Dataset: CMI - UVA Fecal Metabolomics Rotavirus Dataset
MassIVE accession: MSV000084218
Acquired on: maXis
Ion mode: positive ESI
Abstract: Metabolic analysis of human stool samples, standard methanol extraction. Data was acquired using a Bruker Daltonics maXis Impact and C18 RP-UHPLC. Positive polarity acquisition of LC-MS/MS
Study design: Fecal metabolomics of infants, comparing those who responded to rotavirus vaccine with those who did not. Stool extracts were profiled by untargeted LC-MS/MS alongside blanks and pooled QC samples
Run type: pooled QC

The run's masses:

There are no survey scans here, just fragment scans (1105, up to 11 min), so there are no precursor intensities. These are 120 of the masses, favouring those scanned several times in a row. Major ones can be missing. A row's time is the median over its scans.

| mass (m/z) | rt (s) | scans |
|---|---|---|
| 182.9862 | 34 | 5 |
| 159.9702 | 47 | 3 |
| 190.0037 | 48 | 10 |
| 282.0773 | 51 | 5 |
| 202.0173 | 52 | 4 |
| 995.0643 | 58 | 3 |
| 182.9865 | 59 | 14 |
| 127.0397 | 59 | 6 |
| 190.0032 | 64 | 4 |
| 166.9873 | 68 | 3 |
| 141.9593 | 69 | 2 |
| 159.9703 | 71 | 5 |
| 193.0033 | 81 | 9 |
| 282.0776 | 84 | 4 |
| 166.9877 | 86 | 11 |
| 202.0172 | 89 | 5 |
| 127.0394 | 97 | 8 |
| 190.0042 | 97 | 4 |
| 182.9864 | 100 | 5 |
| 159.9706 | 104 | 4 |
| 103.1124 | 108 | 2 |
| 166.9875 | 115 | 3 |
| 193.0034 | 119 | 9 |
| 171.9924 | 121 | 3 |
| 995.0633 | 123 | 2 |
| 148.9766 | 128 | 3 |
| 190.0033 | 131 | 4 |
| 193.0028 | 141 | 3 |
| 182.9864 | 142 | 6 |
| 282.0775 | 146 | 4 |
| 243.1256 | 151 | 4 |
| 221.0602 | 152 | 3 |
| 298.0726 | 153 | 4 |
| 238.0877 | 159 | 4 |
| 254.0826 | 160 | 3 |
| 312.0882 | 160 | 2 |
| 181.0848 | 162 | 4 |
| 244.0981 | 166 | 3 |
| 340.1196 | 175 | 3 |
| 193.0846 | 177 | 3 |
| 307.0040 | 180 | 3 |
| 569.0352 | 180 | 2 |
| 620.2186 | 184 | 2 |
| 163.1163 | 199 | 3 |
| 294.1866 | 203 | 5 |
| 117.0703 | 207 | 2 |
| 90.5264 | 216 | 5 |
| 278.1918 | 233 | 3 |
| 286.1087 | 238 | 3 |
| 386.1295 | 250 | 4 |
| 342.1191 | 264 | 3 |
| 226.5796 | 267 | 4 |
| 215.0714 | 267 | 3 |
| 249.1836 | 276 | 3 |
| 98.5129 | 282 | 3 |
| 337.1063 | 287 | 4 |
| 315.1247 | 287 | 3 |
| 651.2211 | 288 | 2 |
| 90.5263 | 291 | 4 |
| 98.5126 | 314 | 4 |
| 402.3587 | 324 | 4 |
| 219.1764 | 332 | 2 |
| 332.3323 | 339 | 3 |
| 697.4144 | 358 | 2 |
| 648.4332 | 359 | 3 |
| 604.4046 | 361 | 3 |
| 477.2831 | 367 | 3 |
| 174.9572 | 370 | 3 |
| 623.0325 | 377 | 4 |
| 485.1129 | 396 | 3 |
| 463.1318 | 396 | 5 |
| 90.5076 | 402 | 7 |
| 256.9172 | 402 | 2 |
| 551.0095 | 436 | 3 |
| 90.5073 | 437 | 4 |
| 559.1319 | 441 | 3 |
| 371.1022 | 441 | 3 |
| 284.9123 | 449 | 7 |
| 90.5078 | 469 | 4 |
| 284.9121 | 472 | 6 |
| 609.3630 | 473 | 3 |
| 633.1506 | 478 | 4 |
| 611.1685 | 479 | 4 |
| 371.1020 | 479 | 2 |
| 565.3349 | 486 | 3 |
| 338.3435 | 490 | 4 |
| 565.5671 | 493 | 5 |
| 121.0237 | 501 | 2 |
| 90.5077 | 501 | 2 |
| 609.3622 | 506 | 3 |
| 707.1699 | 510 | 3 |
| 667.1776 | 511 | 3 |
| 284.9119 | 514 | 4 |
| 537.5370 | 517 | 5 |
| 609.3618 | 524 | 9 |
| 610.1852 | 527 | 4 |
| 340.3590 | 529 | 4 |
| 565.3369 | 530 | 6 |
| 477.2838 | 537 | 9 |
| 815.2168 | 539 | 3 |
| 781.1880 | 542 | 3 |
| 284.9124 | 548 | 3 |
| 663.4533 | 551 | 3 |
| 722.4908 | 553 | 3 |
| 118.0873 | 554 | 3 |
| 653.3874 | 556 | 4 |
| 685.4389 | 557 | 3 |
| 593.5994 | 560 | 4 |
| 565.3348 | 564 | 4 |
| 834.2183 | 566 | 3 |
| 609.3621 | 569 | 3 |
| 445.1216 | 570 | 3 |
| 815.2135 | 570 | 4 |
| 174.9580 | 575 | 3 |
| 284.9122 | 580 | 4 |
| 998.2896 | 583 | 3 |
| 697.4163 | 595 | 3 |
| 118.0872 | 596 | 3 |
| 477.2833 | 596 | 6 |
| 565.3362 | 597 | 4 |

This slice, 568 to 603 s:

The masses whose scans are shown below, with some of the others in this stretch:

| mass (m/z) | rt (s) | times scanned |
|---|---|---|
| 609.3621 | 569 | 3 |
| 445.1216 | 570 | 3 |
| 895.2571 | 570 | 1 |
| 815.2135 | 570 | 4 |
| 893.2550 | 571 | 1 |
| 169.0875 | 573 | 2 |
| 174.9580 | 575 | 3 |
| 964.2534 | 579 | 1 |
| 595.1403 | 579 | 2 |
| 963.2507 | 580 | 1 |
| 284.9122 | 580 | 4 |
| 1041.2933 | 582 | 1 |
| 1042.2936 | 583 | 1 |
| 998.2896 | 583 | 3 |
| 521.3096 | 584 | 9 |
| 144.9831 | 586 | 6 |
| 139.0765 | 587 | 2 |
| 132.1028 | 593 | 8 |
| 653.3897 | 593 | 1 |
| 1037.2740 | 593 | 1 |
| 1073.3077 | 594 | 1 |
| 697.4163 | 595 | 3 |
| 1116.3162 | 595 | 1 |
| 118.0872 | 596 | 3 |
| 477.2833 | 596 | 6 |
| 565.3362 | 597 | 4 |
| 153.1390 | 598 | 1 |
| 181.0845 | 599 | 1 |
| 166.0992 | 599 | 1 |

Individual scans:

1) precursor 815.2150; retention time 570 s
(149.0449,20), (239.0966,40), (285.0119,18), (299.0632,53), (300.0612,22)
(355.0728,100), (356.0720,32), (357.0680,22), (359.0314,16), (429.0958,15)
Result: Likely siloxane background ion.

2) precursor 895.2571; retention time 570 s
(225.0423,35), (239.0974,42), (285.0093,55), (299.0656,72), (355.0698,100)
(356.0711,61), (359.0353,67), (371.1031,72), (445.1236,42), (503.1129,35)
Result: Likely siloxane background ion.

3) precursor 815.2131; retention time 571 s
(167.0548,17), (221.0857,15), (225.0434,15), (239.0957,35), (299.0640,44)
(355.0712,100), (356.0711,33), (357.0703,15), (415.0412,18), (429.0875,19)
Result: Likely siloxane background ion.

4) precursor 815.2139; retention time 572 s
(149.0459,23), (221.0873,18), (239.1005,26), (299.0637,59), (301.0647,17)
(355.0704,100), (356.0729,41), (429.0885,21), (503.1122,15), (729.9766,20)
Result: Likely siloxane background ion.

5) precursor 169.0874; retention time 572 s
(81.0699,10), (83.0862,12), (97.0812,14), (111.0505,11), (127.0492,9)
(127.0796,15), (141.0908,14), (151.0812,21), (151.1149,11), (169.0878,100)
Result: Composition C9H13O3+; not identified further. A better scan would help confirm this.

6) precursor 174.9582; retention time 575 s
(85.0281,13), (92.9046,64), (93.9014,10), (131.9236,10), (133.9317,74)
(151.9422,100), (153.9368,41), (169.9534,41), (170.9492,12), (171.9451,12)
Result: Likely inorganic or metal-containing ion.

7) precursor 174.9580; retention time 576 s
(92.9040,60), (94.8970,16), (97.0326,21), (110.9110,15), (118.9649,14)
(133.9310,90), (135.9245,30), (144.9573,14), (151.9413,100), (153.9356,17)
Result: Likely inorganic or metal-containing ion.

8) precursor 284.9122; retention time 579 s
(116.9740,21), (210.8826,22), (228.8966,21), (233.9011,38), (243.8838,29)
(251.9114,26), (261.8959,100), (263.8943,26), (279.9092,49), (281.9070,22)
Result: Likely inorganic or metal-containing ion.

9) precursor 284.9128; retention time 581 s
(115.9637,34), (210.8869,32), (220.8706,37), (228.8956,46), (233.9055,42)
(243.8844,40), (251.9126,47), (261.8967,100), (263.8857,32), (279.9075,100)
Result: Likely inorganic or metal-containing ion.

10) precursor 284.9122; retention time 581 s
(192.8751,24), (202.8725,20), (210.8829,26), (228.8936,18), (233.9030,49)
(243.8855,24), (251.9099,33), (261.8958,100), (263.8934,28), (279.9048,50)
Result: Likely inorganic or metal-containing ion.

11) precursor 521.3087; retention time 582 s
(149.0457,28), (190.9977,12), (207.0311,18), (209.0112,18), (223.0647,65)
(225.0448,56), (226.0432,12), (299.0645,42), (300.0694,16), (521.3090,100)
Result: Likely siloxane background ion. A better scan would help confirm this.

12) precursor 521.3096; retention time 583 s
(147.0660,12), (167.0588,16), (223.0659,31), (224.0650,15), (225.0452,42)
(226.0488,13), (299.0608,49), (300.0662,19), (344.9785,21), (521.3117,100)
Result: Likely siloxane background ion. A better scan would help confirm this.

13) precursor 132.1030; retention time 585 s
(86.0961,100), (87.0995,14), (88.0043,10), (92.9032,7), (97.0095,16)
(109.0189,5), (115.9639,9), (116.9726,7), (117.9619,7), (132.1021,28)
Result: Tentatively Leucine, CC(C)CC(N)C(=O)O or a related isomer (C6H13NO2, [M+H]+). Likely class: Carboxylic acids and derivatives. A better scan would help confirm this.
Assigned peaks:
86.0961 = C5H12N+ (loss of CH2O2)
132.1021 = C6H14NO2+ precursor

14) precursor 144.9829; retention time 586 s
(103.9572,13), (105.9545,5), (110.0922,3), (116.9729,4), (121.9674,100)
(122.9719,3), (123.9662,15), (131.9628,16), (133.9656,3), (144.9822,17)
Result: Likely inorganic or metal-containing ion.

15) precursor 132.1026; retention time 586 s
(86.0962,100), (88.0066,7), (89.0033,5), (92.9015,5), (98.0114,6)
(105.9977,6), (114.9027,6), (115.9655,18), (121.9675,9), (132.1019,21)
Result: Tentatively Leucine, CC(C)CC(N)C(=O)O or a related isomer (C6H13NO2, [M+H]+). Likely class: Carboxylic acids and derivatives.
Assigned peaks:
86.0962 = C5H12N+ (loss of CH2O2)
132.1019 = C6H14NO2+ precursor

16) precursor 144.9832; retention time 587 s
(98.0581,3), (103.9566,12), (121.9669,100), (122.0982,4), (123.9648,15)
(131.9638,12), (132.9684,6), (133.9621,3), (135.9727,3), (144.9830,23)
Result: Likely inorganic or metal-containing ion.

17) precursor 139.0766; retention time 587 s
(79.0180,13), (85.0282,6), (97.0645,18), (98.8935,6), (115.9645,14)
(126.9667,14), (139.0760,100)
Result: Tentative composition C8H11O2+. A better scan would help confirm this.
Chance of each structure for C8H10O2 [M+H]+:
22% Anisyl alcohol, COc1ccc(CO)cc1
3% 2,6-dioxatricyclo[3.3.2.03,7]dec-9-ene, C1=CC2CC3OC1CC3O2
75% not listed
Assigned peaks:
79.0180 = C5H3O+ (loss of C3H8O)
85.0282 = C4H5O2+ (loss of C4H6)
97.0645 = C6H9O+ (loss of C2H2O)
139.0760 = C8H11O2+ precursor

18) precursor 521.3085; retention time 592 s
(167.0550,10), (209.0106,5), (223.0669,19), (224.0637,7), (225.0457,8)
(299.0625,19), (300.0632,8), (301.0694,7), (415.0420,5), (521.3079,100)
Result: Likely siloxane background ion. A better scan would help confirm this.

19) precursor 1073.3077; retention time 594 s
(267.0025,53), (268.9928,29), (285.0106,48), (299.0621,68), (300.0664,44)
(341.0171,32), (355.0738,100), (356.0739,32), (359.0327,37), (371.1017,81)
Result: Likely siloxane background ion.

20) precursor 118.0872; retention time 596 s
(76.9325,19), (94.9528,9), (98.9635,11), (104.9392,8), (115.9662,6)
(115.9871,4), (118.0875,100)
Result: Tentative composition C5H12NO2+. A better scan would help confirm this.

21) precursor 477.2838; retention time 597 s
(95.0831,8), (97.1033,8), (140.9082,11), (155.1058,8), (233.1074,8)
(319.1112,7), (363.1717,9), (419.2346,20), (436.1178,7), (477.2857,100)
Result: Tentative composition C25H42NaO7+.

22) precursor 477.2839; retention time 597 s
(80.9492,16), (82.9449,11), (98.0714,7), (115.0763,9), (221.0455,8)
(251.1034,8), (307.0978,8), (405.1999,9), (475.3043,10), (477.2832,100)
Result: Unassigned.

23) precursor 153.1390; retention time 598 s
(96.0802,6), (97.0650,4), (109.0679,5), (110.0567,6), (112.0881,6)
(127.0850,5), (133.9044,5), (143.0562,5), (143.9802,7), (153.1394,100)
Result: Tentative composition C9H17N2+.

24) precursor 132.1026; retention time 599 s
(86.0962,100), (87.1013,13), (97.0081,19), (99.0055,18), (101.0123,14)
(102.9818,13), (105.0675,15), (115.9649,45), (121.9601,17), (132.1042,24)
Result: Composition C6H14NO2+; not identified further. A better scan would help confirm this. Some main peaks are unassigned, so the spectrum may be mixed.

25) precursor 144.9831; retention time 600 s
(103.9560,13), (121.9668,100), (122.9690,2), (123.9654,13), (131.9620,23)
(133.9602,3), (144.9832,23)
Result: Tentative composition C5H2N2NaS+. The call may need more than this one scan. Some main peaks are unassigned, so the spectrum may be mixed.

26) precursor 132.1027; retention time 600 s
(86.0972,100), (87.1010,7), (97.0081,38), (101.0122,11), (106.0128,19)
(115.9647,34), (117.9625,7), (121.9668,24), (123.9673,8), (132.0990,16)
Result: Tentatively Leucine, CC(C)CC(N)C(=O)O or a related isomer (C6H13NO2, [M+H]+).

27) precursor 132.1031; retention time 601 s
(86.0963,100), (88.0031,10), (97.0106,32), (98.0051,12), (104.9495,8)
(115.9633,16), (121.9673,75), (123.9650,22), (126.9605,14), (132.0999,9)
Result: Composition C6H14NO2+; not identified further. A better scan would help confirm this. Some main peaks are unassigned, so the spectrum may be mixed.

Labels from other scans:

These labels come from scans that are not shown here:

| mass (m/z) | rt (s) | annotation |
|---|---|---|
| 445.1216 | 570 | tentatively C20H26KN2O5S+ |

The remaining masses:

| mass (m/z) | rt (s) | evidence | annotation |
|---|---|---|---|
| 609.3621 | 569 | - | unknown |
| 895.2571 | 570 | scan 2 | probably a siloxane background ion |
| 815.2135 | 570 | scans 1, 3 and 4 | probably a siloxane background ion |
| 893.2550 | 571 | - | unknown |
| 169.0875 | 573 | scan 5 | probably C9H13O3+ |
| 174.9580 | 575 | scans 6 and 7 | probably an inorganic or metal-containing ion |
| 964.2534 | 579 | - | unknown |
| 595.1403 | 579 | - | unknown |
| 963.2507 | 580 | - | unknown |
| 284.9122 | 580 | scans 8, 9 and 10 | probably an inorganic or metal-containing ion |
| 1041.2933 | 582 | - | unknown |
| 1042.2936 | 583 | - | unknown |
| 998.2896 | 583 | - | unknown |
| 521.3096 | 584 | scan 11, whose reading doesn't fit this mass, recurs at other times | unknown (perhaps background, or a peak's tail) |
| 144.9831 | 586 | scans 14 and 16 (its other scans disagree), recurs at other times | probably an inorganic or metal-containing ion (perhaps background, or a peak's tail) |
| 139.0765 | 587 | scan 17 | tentatively C8H11O2+ |
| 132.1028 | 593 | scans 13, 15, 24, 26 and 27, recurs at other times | tentatively Leucine or an isomer, C6H13NO2 [M+H]+ (perhaps background, or a peak's tail) |
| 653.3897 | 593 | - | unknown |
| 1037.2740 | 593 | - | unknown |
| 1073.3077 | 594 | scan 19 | probably a siloxane background ion |
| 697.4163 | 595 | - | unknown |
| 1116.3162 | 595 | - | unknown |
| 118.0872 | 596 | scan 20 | tentatively C5H12NO2+ |
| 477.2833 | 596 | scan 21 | tentatively C25H42NaO7+ |
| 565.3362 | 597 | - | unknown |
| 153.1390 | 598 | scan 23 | tentatively C9H17N2+ |
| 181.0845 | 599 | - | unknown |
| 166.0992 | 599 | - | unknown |